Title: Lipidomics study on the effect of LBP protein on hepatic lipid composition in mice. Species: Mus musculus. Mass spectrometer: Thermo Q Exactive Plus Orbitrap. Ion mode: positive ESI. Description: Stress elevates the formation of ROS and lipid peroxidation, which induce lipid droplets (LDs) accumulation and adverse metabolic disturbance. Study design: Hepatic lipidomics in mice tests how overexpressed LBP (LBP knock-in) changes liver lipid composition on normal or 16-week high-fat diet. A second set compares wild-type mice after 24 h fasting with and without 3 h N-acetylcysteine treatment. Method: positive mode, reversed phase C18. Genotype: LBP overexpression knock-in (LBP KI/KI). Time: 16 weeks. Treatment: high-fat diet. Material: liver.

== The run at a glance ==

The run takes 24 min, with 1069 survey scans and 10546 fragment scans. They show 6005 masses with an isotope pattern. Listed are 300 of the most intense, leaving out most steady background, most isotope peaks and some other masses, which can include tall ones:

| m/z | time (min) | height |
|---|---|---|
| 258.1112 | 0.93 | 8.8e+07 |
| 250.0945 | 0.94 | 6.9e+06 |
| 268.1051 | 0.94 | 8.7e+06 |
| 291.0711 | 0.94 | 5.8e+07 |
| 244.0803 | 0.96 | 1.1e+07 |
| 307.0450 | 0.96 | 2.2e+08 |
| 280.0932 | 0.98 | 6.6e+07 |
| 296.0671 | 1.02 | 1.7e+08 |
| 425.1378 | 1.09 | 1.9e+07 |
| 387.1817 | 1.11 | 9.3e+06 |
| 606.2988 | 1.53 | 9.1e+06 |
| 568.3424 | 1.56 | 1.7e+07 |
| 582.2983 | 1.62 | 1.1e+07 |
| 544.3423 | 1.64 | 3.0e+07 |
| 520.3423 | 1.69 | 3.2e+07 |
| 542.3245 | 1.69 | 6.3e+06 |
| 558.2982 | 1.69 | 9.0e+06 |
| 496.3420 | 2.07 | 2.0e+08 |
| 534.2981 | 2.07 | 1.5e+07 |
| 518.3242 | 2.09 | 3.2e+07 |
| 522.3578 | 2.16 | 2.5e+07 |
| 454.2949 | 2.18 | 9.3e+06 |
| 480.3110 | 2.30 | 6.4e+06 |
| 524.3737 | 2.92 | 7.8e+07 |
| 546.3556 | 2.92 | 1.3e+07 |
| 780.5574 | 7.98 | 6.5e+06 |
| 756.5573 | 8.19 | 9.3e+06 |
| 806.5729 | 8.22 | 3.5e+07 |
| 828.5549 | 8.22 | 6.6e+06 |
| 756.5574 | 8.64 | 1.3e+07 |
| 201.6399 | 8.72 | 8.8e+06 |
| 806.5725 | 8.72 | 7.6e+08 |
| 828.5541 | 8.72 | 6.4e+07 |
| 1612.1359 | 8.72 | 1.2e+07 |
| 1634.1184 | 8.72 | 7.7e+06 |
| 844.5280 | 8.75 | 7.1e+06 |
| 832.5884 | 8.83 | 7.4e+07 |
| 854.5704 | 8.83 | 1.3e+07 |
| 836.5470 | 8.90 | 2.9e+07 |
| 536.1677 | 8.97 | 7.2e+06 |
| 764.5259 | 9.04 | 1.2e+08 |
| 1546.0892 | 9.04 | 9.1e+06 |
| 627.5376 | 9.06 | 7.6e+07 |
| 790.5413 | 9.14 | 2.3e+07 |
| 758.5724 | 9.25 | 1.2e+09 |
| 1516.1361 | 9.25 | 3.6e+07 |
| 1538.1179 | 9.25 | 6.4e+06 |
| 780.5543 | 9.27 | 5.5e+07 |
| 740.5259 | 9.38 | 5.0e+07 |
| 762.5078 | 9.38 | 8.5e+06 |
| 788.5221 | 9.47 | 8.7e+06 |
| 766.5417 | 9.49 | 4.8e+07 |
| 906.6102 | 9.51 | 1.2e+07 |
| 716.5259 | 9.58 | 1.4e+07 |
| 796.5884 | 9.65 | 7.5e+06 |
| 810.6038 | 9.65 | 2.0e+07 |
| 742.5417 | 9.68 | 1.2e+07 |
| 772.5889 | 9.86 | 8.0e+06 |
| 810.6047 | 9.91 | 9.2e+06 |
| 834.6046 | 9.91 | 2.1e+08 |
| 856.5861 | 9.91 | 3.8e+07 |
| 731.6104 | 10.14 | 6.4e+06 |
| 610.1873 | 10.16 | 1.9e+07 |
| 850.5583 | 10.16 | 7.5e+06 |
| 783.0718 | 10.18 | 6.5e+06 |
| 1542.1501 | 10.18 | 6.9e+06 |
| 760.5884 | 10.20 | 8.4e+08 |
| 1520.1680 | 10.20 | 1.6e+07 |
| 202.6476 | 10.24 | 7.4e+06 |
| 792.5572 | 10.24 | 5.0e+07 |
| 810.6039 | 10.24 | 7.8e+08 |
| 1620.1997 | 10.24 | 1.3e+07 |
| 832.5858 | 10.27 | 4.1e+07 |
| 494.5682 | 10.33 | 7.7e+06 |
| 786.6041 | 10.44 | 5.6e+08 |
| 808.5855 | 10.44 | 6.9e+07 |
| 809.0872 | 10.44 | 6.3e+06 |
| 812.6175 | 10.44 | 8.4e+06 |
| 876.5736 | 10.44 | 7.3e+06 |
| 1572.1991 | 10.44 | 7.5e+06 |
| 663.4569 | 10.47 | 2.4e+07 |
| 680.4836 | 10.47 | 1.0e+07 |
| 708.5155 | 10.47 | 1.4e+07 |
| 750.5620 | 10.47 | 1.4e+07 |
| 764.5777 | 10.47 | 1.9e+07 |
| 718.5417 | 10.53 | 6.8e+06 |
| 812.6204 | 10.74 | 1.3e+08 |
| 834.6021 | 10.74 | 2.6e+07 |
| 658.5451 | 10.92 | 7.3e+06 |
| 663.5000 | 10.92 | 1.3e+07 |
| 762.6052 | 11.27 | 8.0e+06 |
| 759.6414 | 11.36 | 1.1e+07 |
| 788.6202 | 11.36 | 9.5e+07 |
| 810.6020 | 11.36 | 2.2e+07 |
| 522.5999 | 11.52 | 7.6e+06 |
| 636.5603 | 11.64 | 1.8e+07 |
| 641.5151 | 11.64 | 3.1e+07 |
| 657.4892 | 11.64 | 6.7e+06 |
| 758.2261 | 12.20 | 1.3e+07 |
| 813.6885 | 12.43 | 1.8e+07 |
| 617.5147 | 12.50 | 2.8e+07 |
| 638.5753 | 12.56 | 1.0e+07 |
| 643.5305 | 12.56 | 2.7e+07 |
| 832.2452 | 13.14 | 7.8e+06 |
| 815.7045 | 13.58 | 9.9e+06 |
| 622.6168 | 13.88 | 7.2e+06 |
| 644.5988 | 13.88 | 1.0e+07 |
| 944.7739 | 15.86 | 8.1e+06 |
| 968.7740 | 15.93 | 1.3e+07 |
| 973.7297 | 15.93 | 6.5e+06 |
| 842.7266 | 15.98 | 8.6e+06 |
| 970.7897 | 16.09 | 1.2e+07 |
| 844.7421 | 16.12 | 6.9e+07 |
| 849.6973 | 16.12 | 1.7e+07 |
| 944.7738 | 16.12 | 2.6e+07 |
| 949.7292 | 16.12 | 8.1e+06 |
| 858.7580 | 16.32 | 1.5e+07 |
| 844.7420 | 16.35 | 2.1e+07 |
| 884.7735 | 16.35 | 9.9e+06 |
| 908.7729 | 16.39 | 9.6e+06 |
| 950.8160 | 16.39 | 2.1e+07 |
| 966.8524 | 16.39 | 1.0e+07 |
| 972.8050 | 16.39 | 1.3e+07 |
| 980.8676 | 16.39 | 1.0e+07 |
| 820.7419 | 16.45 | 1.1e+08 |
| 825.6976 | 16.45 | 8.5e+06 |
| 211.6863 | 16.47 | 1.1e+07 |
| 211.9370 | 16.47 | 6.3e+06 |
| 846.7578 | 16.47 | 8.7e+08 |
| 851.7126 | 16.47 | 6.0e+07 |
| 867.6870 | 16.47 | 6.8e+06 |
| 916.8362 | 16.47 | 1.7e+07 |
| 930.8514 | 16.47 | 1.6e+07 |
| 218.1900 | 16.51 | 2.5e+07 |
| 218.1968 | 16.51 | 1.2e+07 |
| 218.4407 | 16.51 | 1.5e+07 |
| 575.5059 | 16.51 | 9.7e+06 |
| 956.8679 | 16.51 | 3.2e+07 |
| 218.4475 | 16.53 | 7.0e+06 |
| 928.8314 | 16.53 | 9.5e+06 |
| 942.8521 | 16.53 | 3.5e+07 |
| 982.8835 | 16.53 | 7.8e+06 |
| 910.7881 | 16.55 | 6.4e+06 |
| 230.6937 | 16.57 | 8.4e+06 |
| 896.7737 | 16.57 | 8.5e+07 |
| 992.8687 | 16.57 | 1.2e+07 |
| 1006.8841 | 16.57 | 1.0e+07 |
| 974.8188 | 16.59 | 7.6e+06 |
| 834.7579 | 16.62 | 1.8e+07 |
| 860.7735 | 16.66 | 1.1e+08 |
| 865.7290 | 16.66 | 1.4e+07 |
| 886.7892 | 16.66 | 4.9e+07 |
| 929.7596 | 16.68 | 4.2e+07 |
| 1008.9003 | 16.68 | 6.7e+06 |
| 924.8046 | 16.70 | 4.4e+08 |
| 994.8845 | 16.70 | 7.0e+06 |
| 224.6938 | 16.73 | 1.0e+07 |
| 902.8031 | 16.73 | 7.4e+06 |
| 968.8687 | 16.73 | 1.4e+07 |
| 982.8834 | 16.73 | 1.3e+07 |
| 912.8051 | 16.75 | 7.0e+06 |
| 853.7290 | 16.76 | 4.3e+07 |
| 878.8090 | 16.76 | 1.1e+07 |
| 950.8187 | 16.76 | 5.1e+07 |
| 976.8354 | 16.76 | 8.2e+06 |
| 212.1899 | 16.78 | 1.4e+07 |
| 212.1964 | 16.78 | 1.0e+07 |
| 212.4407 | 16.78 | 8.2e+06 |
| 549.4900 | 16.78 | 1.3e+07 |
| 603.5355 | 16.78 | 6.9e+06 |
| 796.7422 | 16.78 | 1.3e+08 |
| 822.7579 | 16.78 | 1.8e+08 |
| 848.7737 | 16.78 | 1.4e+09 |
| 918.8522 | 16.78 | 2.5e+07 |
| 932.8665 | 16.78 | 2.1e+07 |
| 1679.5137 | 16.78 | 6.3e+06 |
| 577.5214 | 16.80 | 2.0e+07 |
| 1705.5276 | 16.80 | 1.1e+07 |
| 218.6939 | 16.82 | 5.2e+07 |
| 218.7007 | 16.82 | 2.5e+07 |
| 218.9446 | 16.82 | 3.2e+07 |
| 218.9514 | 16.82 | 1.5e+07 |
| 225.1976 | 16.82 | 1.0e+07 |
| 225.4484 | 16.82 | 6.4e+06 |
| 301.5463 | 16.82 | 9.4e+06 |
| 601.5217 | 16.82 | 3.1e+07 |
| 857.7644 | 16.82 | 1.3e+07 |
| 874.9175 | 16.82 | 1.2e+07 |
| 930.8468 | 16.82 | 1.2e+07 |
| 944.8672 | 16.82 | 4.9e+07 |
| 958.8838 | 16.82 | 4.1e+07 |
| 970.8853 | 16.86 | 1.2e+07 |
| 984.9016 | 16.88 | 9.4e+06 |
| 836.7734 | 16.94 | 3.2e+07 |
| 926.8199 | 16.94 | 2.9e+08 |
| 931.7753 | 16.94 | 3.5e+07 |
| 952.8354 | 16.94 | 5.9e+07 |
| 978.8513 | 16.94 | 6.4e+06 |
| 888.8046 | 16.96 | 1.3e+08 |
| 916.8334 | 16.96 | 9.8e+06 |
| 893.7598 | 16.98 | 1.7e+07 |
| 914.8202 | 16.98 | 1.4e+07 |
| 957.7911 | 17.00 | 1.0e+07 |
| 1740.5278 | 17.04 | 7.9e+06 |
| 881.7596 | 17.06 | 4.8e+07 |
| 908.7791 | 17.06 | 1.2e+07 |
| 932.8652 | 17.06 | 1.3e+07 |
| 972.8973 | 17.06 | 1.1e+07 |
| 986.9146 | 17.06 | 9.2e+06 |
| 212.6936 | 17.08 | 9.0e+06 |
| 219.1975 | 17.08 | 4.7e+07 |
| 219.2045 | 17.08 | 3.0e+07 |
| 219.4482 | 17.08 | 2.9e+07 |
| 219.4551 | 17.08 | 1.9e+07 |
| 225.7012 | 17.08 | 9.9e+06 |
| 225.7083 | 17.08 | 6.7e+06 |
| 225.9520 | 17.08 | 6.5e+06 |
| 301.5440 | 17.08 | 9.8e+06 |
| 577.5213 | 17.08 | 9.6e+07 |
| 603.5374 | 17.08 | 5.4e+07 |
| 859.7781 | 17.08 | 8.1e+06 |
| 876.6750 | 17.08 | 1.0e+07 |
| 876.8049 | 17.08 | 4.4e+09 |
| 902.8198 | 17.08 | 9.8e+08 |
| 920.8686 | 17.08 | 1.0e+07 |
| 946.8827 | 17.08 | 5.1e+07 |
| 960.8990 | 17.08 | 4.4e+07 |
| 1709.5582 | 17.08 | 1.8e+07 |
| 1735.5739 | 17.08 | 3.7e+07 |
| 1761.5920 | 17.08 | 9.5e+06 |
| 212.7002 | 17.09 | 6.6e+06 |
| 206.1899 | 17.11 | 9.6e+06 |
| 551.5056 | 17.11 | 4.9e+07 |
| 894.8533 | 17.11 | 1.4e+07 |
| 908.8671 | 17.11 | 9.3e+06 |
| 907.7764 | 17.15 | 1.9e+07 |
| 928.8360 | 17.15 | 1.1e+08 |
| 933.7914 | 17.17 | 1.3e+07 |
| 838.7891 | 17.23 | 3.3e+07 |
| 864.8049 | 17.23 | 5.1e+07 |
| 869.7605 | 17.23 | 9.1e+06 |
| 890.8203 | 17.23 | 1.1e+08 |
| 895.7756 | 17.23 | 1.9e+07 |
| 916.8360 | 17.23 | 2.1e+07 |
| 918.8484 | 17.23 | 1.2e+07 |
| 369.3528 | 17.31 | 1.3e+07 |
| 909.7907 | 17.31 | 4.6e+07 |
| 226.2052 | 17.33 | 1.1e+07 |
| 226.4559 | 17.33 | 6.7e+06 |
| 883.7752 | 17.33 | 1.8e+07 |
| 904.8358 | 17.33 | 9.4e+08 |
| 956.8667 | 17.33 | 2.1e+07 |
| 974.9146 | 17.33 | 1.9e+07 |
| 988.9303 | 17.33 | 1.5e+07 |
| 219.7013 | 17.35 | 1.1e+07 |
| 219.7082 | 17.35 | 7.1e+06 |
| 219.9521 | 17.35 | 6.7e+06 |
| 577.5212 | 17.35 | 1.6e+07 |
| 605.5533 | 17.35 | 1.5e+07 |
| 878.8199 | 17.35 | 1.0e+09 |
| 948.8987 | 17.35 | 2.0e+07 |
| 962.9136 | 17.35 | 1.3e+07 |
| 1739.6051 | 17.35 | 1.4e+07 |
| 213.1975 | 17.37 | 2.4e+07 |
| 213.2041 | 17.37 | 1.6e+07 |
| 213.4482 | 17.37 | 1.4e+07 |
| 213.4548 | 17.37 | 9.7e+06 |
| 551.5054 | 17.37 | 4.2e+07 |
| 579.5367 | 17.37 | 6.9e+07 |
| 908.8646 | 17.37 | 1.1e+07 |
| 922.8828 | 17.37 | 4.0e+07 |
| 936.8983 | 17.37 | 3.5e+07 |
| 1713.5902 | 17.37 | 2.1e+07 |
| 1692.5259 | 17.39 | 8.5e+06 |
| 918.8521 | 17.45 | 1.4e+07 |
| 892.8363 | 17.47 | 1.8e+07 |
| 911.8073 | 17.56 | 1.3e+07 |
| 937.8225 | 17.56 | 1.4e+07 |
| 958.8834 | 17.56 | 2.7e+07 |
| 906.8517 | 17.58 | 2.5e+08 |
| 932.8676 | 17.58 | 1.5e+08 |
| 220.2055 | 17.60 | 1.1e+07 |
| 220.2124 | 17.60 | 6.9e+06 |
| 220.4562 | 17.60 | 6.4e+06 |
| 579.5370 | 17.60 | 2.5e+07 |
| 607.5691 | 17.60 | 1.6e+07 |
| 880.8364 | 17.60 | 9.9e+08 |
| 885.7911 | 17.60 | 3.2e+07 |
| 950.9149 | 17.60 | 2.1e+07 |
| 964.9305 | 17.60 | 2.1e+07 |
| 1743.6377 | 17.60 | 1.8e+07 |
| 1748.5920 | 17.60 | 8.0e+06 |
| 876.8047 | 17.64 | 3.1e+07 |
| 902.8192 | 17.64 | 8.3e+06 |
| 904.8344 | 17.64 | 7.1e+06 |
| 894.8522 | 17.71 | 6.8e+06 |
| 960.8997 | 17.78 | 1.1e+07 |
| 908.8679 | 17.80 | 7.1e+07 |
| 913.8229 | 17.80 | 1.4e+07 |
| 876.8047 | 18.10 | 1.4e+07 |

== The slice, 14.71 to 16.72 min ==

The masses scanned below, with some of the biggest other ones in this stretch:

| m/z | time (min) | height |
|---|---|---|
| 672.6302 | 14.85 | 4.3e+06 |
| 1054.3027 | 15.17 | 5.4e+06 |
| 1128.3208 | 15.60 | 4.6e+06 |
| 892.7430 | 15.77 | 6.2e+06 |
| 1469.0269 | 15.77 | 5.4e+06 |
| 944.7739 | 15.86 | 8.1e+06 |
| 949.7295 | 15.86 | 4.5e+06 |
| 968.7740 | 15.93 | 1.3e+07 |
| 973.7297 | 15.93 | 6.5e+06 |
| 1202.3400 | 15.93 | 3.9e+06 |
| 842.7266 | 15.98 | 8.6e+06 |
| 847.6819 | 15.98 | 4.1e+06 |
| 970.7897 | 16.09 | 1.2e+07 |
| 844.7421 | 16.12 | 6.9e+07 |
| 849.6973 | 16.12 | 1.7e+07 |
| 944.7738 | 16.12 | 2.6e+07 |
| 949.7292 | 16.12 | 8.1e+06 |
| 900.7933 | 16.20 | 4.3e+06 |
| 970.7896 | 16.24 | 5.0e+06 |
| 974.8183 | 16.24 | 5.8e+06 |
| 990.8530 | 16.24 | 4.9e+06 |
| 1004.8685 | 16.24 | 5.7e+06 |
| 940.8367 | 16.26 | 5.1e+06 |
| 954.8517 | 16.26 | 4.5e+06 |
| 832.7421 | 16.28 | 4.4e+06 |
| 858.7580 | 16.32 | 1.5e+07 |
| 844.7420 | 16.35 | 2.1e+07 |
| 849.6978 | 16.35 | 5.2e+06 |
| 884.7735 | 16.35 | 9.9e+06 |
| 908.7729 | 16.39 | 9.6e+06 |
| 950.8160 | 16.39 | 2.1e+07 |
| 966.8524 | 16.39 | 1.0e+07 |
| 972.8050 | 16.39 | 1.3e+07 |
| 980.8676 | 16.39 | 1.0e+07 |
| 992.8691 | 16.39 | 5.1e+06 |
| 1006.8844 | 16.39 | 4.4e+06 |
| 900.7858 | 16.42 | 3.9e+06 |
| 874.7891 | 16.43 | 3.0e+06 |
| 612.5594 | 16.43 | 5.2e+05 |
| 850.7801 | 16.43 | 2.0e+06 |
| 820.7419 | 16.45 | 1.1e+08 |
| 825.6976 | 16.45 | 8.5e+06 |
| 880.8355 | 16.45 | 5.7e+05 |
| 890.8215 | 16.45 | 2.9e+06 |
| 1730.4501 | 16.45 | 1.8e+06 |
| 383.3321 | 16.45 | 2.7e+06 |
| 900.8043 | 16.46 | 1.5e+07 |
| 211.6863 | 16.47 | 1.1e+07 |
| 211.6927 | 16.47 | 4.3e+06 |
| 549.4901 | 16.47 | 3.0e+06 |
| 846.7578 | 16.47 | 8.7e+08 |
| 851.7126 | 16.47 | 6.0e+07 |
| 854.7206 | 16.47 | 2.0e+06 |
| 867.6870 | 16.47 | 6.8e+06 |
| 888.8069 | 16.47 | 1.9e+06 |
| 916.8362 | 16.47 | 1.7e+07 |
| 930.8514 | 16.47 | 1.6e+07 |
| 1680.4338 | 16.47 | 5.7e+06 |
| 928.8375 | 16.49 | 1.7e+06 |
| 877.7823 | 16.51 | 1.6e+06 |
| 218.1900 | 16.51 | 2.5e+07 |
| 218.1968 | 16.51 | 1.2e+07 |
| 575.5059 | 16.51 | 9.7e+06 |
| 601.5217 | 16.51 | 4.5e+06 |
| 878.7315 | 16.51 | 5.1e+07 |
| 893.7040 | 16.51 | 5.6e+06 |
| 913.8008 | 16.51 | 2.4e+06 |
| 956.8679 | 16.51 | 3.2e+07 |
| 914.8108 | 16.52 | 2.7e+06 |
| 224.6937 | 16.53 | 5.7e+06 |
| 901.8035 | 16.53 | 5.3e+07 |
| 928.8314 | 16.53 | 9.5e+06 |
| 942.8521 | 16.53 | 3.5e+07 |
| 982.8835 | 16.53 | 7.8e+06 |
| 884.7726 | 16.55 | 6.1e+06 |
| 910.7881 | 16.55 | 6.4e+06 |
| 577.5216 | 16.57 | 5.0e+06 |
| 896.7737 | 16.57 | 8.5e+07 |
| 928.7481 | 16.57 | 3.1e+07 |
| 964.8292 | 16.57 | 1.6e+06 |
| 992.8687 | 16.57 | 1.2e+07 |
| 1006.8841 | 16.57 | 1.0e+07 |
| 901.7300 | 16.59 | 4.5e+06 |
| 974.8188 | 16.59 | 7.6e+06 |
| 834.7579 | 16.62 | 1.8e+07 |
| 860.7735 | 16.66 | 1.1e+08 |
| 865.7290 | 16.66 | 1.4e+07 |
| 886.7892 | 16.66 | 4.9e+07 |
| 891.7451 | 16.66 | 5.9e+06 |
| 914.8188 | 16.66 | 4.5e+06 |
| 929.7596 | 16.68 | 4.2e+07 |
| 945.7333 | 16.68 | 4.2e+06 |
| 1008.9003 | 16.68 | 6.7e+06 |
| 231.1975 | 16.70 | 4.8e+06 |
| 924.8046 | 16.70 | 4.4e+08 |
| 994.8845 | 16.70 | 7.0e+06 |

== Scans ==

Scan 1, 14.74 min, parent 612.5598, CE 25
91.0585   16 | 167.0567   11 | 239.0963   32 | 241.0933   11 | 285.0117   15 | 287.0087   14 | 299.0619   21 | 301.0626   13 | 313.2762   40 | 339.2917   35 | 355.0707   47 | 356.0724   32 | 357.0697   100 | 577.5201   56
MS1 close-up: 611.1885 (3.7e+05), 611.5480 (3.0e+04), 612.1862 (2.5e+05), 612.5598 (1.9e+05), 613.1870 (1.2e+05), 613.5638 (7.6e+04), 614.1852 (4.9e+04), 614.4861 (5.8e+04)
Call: The ion is C37H74NO5+. Much of the strong signal is not assigned to this ion. The spectrum may be mixed.

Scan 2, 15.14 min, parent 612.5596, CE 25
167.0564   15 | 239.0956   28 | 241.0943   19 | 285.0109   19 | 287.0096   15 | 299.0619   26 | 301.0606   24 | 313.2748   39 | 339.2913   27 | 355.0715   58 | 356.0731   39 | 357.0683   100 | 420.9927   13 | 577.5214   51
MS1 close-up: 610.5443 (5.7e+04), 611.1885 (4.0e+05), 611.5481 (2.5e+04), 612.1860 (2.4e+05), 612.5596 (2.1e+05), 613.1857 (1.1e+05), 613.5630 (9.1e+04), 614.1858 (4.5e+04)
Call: The ion is C37H74NO5+. Much of the strong signal is not assigned to this ion. The spectrum may be mixed.

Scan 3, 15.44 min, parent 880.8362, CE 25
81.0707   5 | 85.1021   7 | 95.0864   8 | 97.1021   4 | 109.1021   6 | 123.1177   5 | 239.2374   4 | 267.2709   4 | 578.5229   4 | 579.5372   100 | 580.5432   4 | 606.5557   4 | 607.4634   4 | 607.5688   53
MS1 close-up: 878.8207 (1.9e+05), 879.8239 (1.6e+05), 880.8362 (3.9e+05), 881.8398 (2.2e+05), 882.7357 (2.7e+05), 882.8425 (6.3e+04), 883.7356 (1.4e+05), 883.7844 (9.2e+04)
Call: [M+NH4]+ of TG 52:0, C55H106O6 (rule-based lipid annotation).
Annotated peaks:
- 607.5688 C39H75O4+
- 579.5372 C37H71O4+
- 267.2709 C18H35O+
- 123.1177 C9H15+
- 109.1021 C8H13+
- 97.1021 C7H13+
- 95.0864 C7H11+
- 85.1021 C6H13+
- 81.0707 C6H9+

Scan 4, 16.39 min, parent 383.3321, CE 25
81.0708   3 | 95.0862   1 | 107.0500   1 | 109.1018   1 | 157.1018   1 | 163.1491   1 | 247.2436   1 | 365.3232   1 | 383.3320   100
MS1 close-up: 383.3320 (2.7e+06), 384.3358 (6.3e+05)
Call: [M+H]+ of C27H42O; best candidate, uncertain: 3,5-cholestadien-7-one, CC(C)CCCC(C)C1CCC2C3C(=O)C=C4C=CCCC4(C)C3CCC12C. Estimated probability 0.51. Likely class: Steroids and steroid derivatives.
Ranked candidates:
- 3,5-cholestadien-7-one, CC(C)CCCC(C)C1CCC2C3C(=O)C=C4C=CCCC4(C)C3CCC12C as [M+H]+, p=0.51
- CC(C)CCCC(C)C1CCC2C3=CC=C4CC(=O)CCC4(C)C3CCC21C as [M+H]+, p=0.13
- 7-Oxocholesterol, CC(C)CCCC(C)C1CCC2C3C(=O)C=C4CC(O)CCC4(C)C3CCC12C as [M+H-H2O]+, p=0.04
- CC(C)CCCC(C)C1CCC2C3C(C=O)=C4C=CCCC4(C)C3CCC12C as [M+H]+, p=0.04
- not listed, p=0.28
Annotated peaks:
- 383.3320 precursor
- 365.3232 C27H41+ (H2O lost)
- 247.2436 C18H31+
- 163.1491 C12H19+
- 157.1018 C12H13+
- 109.1018 C8H13+
- 107.0500 C7H7O+
- 95.0862 C7H11+
- 81.0708 C6H9+

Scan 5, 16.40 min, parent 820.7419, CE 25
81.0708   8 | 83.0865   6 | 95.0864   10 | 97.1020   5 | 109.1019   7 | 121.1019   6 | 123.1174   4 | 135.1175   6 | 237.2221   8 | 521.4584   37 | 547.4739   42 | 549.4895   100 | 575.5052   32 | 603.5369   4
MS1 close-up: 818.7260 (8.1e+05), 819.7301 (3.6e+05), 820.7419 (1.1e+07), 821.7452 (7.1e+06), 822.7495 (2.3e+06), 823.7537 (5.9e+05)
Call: triacylglycerol; TG 48:2; C51H94O6; [M+NH4]+.
Annotated peaks:
- 135.1175 C10H15+
- 123.1174 C9H15+
- 121.1019 C9H13+
- 109.1019 C8H13+
- 97.1020 C7H13+
- 95.0864 C7H11+
- 83.0865 C6H11+
- 81.0708 C6H9+

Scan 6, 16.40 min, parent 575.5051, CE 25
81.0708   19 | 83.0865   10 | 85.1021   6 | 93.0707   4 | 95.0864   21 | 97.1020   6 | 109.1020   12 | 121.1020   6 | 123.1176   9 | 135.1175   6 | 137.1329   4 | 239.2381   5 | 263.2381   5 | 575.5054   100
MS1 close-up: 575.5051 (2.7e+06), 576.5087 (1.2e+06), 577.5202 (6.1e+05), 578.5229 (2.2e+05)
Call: Likely formula C37H68O5 ([M+H-H2O]+, ion C37H67O4+). Estimated probability 0.91. Likely class: Glycerolipids.
Annotated peaks:
- 575.5054 precursor
- 263.2381 C18H31O+
- 239.2381 C16H31O+
- 137.1329 C10H17+
- 135.1175 C10H15+
- 123.1176 C9H15+
- 121.1020 C9H13+
- 109.1020 C8H13+
- 97.1020 C7H13+
- 95.0864 C7H11+
- 93.0707 C7H9+
- 85.1021 C6H13+
- 83.0865 C6H11+
- 81.0708 C6H9+

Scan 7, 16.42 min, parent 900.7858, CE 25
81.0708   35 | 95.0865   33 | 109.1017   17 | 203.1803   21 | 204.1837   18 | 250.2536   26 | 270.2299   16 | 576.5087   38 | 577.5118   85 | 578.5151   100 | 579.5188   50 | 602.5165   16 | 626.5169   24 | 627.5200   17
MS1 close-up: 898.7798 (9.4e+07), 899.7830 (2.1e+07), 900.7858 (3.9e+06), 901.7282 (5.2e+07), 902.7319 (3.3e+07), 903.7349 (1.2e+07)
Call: By mass alone: 109.1017 C8H13+, 95.0865 C7H11+, 81.0708 C6H9+. No formula scored well. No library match.

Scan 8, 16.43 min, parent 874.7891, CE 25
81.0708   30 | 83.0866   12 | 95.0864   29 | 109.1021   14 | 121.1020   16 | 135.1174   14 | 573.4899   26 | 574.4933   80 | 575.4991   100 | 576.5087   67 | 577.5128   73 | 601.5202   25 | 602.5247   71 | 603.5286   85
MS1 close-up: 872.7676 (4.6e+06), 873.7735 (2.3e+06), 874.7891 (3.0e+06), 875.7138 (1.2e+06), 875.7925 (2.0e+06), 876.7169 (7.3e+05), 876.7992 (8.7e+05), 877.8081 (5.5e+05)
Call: The ion is C55H104NO6+.

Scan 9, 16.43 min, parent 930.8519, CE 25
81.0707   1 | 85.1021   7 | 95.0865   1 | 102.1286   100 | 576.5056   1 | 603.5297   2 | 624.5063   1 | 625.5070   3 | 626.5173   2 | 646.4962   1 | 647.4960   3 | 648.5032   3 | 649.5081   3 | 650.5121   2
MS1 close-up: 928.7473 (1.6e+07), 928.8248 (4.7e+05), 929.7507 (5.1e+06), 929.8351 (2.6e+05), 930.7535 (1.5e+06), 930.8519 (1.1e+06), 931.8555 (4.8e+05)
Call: Ion formula probably C59H112NO6+. Estimated probability 0.83. The spectrum may be mixed.
Annotated peaks:
- 85.1021 C6H13+

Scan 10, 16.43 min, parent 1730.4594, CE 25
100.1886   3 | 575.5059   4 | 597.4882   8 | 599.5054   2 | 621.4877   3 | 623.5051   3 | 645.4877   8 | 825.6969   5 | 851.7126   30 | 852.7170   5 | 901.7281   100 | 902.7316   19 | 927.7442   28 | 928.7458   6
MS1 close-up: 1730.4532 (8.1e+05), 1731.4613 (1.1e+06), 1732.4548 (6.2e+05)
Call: Ion formula probably C112H193O12+. Another ion of the same compound would help confirm this. Much of the strong signal is not assigned to this ion.

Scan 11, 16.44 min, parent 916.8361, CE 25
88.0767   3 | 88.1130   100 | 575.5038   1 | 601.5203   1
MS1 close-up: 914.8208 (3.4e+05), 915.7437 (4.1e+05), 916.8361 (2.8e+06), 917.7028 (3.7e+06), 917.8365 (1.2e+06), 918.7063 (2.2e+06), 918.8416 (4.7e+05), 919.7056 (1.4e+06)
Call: Ion formula probably C58H110NO6+. Estimated probability 0.86. Likely class: Glycerolipids.

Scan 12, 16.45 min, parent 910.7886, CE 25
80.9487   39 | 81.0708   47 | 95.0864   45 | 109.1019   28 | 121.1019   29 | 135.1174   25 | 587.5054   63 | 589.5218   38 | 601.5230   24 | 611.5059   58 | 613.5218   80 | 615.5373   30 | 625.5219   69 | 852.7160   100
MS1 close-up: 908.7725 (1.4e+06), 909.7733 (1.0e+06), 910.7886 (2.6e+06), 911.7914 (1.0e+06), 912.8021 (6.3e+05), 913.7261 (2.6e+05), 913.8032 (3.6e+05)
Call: The ion is C58H104NO6+. Estimated probability 0.99. Likely class: Glycerolipids.
Annotated peaks:
- 852.7160 C54H94NO6+ (C4H10 lost)
- 625.5219 C41H69O4+
- 613.5218 C40H69O4+
- 601.5230 C39H69O4+
- 589.5218 C38H69O4+
- 135.1174 C10H15+
- 121.1019 C9H13+
- 109.1019 C8H13+
- 95.0864 C7H11+
- 81.0708 C6H9+

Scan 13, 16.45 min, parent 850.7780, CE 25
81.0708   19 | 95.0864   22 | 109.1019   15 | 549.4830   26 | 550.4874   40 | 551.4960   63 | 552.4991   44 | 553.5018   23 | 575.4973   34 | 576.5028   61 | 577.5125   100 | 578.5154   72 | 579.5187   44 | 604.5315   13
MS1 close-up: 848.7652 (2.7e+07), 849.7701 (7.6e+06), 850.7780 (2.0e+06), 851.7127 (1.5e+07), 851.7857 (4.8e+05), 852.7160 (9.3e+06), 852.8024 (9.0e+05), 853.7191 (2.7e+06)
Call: Ion formula probably C53H102NO6+. The selected precursor is its M+2 isotope peak. Estimated probability 0.74.

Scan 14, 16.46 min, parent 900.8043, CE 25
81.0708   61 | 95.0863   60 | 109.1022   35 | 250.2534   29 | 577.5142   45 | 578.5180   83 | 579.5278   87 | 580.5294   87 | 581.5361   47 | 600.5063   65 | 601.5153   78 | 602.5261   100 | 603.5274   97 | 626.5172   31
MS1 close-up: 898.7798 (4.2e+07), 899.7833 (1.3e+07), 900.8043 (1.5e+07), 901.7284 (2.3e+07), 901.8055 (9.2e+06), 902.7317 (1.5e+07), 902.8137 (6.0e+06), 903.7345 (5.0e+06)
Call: The ion is C57H106NO6+. Estimated probability 0.99. Likely class: Glycerolipids.
Annotated peaks:
- 603.5274 C38H69NO4+•
- 581.5361 C40H69O2+
- 578.5180 C36H68NO4+
- 109.1022 C8H13+
- 95.0863 C7H11+
- 81.0708 C6H9+

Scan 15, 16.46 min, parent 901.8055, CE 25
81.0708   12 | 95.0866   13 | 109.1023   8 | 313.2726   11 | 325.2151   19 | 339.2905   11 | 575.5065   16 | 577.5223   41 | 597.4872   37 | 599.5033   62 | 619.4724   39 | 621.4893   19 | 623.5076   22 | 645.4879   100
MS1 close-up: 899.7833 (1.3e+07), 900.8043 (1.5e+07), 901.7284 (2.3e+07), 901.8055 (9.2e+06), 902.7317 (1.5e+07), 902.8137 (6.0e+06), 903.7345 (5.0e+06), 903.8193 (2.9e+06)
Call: The ion is C57H106NO6+. The selected precursor is its M+1 isotope peak. The spectrum may be mixed.

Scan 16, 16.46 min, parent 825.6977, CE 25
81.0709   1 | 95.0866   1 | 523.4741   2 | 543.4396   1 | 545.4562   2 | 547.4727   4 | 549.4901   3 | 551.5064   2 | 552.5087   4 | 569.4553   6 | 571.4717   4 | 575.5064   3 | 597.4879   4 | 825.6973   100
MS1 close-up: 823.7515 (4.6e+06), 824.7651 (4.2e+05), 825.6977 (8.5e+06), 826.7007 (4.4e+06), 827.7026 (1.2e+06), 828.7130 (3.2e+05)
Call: Comes out with scan 5, and together they fit one molecule, C51H94O6, as [M+NH4]+ there and [M+Na]+ here. That would make the ion C51H94NaO6+.

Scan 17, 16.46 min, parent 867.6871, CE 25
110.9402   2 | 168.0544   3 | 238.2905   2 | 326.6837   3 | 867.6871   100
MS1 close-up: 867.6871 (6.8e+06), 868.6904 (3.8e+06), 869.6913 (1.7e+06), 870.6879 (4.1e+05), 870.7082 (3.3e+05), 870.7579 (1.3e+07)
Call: The ion is C53H96KO6+. Another ion of the same compound would help confirm this.

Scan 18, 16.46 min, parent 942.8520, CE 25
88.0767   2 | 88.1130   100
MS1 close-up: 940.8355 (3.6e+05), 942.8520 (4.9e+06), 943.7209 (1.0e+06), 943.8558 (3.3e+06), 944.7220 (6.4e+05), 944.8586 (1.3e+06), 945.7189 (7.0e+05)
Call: Ion formula probably C60H112NO6+. A better scan would help confirm this. Estimated probability 0.81.

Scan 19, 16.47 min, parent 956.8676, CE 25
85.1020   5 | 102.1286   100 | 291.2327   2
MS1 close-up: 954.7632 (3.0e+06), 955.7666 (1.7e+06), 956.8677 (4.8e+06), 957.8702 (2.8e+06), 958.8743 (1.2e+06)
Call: Ion formula probably C61H114NO6+. Estimated probability 0.87.
Annotated peaks:
- 85.1020 C6H13+

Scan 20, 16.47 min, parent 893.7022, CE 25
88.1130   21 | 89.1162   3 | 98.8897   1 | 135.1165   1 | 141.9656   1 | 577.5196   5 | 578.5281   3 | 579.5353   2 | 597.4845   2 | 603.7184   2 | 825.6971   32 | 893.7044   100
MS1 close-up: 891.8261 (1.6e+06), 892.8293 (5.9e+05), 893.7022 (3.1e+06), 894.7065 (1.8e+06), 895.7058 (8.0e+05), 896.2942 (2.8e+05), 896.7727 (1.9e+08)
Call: The ion is C55H98KO6+. Another ion of the same compound would help confirm this.

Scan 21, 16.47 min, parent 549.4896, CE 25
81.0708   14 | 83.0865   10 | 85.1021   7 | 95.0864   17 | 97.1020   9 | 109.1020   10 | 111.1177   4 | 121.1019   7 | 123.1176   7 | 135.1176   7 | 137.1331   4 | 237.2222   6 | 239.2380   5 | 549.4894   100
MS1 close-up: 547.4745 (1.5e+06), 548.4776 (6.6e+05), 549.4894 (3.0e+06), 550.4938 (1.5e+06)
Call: Likely formula C35H66O5 ([M+H-H2O]+, ion C35H65O4+). Estimated probability 0.92. Likely class: Glycerolipids.
Annotated peaks:
- 549.4894 precursor
- 239.2380 C16H31O+
- 137.1331 C10H17+
- 135.1176 C10H15+
- 123.1176 C9H15+
- 121.1019 C9H13+
- 111.1177 C8H15+
- 109.1020 C8H13+
- 97.1020 C7H13+
- 95.0864 C7H11+
- 85.1021 C6H13+
- 83.0865 C6H11+
- 81.0708 C6H9+

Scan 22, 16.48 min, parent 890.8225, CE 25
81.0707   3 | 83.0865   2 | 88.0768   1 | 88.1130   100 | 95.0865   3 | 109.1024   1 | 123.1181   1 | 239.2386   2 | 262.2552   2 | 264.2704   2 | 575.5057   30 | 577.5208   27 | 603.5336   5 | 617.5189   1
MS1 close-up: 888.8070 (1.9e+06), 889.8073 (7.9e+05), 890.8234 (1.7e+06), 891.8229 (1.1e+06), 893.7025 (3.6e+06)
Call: Ion formula probably C56H108NO6+. Estimated probability 0.60.

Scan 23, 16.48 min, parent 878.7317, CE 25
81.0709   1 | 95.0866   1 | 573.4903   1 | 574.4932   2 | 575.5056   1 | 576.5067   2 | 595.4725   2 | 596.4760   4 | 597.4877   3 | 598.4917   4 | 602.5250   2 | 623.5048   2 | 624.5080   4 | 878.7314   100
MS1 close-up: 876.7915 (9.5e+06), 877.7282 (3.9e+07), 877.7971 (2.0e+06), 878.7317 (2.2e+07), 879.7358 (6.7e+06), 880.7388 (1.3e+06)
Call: The ion is C55H98NaO6+. The selected precursor is its M+1 isotope peak.

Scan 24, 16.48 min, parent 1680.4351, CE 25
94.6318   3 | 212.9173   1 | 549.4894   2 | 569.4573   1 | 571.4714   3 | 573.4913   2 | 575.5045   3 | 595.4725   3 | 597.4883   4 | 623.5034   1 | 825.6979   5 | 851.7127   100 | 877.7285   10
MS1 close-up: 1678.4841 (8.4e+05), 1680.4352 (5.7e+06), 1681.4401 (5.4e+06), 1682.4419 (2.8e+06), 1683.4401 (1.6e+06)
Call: Appears at about the same time as scan 17, and together they fit one molecule, C53H96O6, as [M+K]+ there and [2M+Na]+ here. So this ion is probably C106H192NaO12+.

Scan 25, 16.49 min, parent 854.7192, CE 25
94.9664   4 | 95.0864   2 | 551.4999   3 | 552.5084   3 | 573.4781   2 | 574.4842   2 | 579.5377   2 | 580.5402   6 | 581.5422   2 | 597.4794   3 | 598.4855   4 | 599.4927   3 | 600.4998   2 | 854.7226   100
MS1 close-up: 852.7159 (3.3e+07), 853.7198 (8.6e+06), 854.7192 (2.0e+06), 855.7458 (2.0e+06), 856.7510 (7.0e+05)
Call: By mass alone: 95.0864 C7H11+. No formula scored well. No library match.

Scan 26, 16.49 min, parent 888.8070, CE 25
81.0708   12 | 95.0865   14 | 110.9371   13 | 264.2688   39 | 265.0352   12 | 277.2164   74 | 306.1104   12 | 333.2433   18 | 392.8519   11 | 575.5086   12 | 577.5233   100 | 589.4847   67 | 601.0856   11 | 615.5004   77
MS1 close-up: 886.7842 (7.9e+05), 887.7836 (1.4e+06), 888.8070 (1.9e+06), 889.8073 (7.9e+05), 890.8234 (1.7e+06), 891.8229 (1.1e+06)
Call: Ion formula probably C56H106NO6+.

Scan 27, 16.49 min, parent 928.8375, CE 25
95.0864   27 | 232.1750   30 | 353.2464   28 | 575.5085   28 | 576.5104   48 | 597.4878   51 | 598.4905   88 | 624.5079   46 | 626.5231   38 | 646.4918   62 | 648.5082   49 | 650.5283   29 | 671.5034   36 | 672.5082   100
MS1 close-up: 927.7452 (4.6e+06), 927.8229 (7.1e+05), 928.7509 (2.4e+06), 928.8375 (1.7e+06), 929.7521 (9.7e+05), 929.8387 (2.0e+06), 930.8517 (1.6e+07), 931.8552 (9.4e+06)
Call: Ion formula probably C59H110NO6+. The spectrum may be mixed.

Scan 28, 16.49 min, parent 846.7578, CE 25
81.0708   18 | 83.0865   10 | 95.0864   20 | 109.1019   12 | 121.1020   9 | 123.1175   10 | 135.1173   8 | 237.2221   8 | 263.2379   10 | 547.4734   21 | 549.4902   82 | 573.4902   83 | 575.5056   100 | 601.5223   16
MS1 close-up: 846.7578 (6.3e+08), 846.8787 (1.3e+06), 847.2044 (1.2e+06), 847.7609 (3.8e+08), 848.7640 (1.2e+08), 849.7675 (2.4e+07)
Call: Elutes with scan 17, and the two masses fit one molecule, C53H96O6, as [M+K]+ there and [M+NH4]+ here. triacylglycerol; TG 50:3; C53H96O6; [M+NH4]+.
Annotated peaks:
- 601.5223 C39H69O4+
- 573.4902 C37H65O4+
- 549.4902 C35H65O4+
- 135.1173 C10H15+
- 123.1175 C9H15+
- 121.1020 C9H13+
- 109.1019 C8H13+
- 95.0864 C7H11+
- 83.0865 C6H11+
- 81.0708 C6H9+

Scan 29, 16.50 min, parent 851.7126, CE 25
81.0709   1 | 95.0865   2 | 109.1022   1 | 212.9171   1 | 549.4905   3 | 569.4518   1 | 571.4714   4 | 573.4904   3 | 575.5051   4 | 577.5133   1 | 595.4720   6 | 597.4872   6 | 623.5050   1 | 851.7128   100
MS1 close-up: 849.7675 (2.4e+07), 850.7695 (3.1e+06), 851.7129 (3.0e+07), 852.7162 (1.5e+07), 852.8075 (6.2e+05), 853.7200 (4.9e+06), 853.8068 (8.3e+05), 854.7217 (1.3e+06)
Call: Appears at about the same time as scan 28, and the two masses fit one molecule, C53H96O6, as [M+NH4]+ there and [M+Na]+ here. So this ion is probably C53H96NaO6+.

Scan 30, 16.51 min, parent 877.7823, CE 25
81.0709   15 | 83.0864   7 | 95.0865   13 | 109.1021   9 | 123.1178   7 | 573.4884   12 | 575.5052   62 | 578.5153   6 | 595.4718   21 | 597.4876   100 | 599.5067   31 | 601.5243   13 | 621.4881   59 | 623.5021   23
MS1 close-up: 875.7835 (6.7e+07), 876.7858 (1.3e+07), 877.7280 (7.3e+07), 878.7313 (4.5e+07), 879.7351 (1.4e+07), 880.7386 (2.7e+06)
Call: By mass alone: 123.1178 C9H15+, 109.1021 C8H13+, 95.0865 C7H11+, 83.0864 C6H11+, 81.0709 C6H9+. No formula scored well. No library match. The spectrum may be mixed.

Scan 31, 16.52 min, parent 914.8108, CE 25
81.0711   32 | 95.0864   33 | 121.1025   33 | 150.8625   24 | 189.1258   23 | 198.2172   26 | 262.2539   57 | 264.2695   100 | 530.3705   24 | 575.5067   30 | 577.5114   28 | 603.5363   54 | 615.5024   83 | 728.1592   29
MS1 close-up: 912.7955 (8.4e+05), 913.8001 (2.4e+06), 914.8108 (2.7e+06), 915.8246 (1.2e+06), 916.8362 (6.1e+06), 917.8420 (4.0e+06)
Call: Ion formula probably C58H106NO6+. The selected precursor is its M+2 isotope peak.

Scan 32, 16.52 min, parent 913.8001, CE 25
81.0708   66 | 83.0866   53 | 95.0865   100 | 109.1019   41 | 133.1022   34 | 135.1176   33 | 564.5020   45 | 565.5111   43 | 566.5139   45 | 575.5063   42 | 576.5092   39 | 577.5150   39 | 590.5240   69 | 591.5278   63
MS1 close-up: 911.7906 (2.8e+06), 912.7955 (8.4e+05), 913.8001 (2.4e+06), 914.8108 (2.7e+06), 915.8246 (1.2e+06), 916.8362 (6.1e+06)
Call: Ion formula probably C57H105N2O6+. Another ion of the same compound would help confirm this. Estimated probability 0.86.
Annotated peaks:
- 591.5278 C37H69NO4+•
- 564.5020 C35H66NO4+
- 135.1176 C10H15+
- 133.1022 C10H13+
- 109.1019 C8H13+
- 95.0865 C7H11+
- 83.0866 C6H11+
- 81.0708 C6H9+

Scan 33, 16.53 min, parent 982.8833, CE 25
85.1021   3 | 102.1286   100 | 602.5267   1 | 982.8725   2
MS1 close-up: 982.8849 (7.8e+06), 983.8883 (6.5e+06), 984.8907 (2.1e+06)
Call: Ion formula probably C63H116NO6+. Estimated probability 0.90. Likely class: Glycerolipids.

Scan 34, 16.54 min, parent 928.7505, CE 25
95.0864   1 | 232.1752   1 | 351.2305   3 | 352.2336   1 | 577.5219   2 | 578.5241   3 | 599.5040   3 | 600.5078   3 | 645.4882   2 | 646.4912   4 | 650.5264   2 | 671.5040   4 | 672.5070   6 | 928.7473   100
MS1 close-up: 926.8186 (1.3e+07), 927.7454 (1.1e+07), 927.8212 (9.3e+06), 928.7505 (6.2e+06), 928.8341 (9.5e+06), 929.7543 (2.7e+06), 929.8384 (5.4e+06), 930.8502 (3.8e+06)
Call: The ion is C59H100NaO6+. The selected precursor is its M+1 isotope peak. The spectrum may be mixed.

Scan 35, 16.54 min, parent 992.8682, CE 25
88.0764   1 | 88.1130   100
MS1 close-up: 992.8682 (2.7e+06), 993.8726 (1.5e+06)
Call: Ion formula probably C64H114NO6+. Estimated probability 0.57.

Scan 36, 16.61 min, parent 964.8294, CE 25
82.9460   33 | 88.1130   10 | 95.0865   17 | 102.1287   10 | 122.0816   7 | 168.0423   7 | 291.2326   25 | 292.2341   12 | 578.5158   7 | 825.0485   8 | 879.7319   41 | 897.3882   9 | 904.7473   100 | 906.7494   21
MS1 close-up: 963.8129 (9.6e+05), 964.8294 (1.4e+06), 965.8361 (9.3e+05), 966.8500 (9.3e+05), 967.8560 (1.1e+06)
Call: Ion formula probably C62H108NO6+. The selected precursor is its M+2 isotope peak.

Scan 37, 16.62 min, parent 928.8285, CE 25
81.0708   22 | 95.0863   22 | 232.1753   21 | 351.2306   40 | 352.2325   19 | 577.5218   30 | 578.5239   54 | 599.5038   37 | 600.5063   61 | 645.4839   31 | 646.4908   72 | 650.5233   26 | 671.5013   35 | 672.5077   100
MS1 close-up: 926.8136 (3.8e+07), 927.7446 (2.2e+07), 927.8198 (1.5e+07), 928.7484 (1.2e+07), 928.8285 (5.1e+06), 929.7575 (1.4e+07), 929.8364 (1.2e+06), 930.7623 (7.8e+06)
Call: The ion is C59H108NO6+. The selected precursor is its M+2 isotope peak. The spectrum may be mixed.

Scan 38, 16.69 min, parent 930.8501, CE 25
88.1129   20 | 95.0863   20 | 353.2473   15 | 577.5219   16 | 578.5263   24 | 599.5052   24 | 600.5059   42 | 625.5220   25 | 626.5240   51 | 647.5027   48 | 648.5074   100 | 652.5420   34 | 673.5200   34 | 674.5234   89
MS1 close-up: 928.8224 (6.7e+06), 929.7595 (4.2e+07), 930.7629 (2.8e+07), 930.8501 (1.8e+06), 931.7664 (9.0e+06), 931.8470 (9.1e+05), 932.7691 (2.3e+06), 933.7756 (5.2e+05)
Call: The ion is C59H112NO6+. A better scan would help confirm this. The spectrum may be mixed.

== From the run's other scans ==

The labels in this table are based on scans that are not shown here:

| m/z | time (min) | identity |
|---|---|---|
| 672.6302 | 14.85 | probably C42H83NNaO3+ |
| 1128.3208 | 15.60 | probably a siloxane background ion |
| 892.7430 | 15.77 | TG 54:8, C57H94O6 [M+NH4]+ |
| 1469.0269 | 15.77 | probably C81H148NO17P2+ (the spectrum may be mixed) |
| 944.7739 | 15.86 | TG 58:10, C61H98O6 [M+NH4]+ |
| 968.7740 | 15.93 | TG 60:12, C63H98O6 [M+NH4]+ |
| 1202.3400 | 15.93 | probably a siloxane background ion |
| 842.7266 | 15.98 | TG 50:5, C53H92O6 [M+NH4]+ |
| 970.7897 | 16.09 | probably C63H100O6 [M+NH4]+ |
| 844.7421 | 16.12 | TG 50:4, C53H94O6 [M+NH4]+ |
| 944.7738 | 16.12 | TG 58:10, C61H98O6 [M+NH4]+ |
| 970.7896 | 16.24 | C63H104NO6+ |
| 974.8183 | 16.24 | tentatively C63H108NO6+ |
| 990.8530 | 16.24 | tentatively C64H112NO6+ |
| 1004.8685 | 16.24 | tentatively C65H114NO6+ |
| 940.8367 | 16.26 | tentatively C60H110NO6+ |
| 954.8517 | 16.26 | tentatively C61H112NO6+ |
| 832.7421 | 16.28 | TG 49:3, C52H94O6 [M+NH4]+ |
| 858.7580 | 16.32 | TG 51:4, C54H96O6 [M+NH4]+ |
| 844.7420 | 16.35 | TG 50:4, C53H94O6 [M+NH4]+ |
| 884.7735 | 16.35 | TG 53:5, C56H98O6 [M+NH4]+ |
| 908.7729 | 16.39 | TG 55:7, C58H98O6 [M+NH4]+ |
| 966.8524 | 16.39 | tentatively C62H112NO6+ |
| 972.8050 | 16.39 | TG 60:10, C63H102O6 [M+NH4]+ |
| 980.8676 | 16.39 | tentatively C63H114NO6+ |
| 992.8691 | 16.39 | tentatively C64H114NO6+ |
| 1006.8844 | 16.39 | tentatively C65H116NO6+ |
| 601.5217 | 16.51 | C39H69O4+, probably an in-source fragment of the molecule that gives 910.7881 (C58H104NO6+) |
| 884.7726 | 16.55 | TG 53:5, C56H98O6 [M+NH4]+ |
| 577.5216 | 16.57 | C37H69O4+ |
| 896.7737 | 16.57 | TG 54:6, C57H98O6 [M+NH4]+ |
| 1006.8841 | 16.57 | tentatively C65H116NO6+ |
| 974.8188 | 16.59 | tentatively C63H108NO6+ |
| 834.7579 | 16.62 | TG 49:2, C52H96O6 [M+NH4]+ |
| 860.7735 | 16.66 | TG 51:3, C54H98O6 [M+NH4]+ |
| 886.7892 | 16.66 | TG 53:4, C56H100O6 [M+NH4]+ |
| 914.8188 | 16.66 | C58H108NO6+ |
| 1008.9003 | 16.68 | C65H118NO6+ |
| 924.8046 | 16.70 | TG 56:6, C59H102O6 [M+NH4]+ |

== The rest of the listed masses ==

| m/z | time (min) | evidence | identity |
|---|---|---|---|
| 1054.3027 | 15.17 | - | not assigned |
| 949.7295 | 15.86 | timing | probably [M+Na]+ of the molecule that gives 944.7739 (TG 58:10) |
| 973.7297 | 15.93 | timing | probably [M+Na]+ of the molecule that gives 968.7740 (TG 60:12) |
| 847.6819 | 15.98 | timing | probably [M+Na]+ of the molecule that gives 842.7266 (TG 50:5) |
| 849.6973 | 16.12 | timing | probably [M+Na]+ of the molecule that gives 844.7421 (TG 50:4) |
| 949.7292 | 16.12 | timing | probably [M+Na]+ of the molecule that gives 944.7738 (TG 58:10) |
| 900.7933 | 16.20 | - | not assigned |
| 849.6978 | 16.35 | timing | probably [M+Na]+ of the molecule that gives 844.7420 (TG 50:4) |
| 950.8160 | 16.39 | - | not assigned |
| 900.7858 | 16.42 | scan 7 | not assigned |
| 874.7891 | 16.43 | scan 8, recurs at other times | probably C55H104NO6+ (perhaps background, or a peak's tail) |
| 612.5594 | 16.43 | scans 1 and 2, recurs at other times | probably C37H74NO5+ (the spectrum may be mixed) (perhaps background, or a peak's tail) |
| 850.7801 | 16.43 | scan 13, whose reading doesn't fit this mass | not assigned |
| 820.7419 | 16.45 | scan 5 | TG 48:2, C51H94O6 [M+NH4]+ |
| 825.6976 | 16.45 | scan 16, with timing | probably [M+Na]+ of the molecule that gives 820.7419 (TG 48:2) |
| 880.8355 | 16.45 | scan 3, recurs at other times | TG 52:0, C55H106O6 [M+NH4]+ (perhaps background, or a peak's tail) |
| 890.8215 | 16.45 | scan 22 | tentatively C56H108NO6+ |
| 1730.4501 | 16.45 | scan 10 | tentatively C112H193O12+ (the spectrum may be mixed) |
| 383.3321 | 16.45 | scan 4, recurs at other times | tentatively 3,5-cholestadien-7-one, C27H42O [M+H]+ (perhaps background, or a peak's tail) |
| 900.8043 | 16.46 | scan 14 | C57H106NO6+ |
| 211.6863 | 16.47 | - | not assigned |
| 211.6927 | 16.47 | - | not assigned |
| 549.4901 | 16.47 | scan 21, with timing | C35H65O4+, probably an in-source fragment of the molecule that gives 846.7578 (TG 50:3) |
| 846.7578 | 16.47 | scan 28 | TG 50:3, C53H96O6 [M+NH4]+ |
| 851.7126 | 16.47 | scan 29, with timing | probably [M+Na]+ of the molecule that gives 846.7578 (TG 50:3) |
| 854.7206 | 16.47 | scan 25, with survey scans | probably an isotope peak of 851.7126 |
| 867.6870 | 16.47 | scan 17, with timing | probably [M+K]+ of the molecule that gives 846.7578 (TG 50:3) |
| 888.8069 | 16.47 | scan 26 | tentatively C56H106NO6+ |
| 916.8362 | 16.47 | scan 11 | tentatively C58H110NO6+ |
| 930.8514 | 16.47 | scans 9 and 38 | tentatively C59H112NO6+ (the spectrum may be mixed) |
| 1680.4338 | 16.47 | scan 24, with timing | probably [2M+Na]+ of the molecule that gives 846.7578 (TG 50:3) |
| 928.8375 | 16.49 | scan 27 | tentatively C59H110NO6+ (the spectrum may be mixed) |
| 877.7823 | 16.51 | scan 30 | not assigned |
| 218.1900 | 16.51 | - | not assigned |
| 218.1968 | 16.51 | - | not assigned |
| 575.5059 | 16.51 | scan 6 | probably C37H68O5 [M+H-H2O]+ |
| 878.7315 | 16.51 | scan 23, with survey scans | probably an isotope peak of 877.7281 |
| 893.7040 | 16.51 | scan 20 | probably C55H98KO6+ |
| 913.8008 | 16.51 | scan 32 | tentatively C57H105N2O6+ |
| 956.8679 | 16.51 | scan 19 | tentatively C61H114NO6+ |
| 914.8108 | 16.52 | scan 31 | perhaps an isotope peak of C58H106NO6+ |
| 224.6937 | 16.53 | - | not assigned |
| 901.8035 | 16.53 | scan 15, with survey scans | probably an isotope peak of 898.7886 |
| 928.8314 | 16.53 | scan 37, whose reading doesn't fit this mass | not assigned |
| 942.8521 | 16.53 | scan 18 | tentatively C60H112NO6+ |
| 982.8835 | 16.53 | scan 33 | tentatively C63H116NO6+ |
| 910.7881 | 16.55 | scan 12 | C58H104NO6+ |
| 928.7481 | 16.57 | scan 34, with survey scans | probably an isotope peak of 927.7441 |
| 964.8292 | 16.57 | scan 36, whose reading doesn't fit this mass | not assigned |
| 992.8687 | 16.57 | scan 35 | tentatively C64H114NO6+ |
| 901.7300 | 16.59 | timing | probably [M+Na]+ of the molecule that gives 896.7737 (TG 54:6) |
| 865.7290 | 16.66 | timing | probably [M+Na]+ of the molecule that gives 860.7735 (TG 51:3) |
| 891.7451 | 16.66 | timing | probably [M+Na]+ of the molecule that gives 886.7892 (TG 53:4) |
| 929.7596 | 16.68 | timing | probably [M+Na]+ of the molecule that gives 924.8046 (TG 56:6) |
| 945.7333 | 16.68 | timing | probably [M+K]+ of the molecule that gives 924.8046 (TG 56:6) |
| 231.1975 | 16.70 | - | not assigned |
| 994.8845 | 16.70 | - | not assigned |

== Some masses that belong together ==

- At 15.86 min, 2 masses probably come from one molecule, TG 58:10 (C61H98O6): 944.7739 [M+NH4]+ and 949.7295 [M+Na]+.
- At 15.93 min, 2 masses probably come from one molecule, TG 60:12 (C63H98O6): 968.7740 [M+NH4]+ and 973.7297 [M+Na]+.
- At 15.98 min, 2 masses probably come from one molecule, TG 50:5 (C53H92O6): 842.7266 [M+NH4]+ and 847.6819 [M+Na]+.
- At 16.12 min, 2 masses probably come from one molecule, TG 50:4 (C53H94O6): 844.7421 [M+NH4]+ and 849.6973 [M+Na]+.
- At 16.12 min, 2 masses probably come from one molecule, TG 58:10 (C61H98O6): 944.7738 [M+NH4]+ and 949.7292 [M+Na]+.
- At 16.35 min, 2 masses probably come from one molecule, TG 50:4 (C53H94O6): 844.7420 [M+NH4]+ and 849.6978 [M+Na]+.
- At 16.45 min, 2 masses probably come from one molecule, TG 48:2 (C51H94O6): 820.7419 [M+NH4]+ and 825.6976 [M+Na]+.
- At 16.47 min, 5 masses probably come from one molecule, TG 50:3 (C53H96O6): 846.7578 [M+NH4]+, 851.7126 [M+Na]+, 867.6870 [M+K]+, 1680.4338 [2M+Na]+ and 549.4901 fragment.
- At 16.57 min, 2 masses probably come from one molecule, TG 54:6 (C57H98O6): 896.7737 [M+NH4]+ and 901.7300 [M+Na]+.
- At 16.66 min, 2 masses probably come from one molecule, TG 51:3 (C54H98O6): 860.7735 [M+NH4]+ and 865.7290 [M+Na]+.
- At 16.66 min, 2 masses probably come from one molecule, TG 53:4 (C56H100O6): 886.7892 [M+NH4]+ and 891.7451 [M+Na]+.
- At 16.70 min, 3 masses probably come from one molecule, TG 56:6 (C59H102O6): 924.8046 [M+NH4]+, 929.7596 [M+Na]+ and 945.7333 [M+K]+.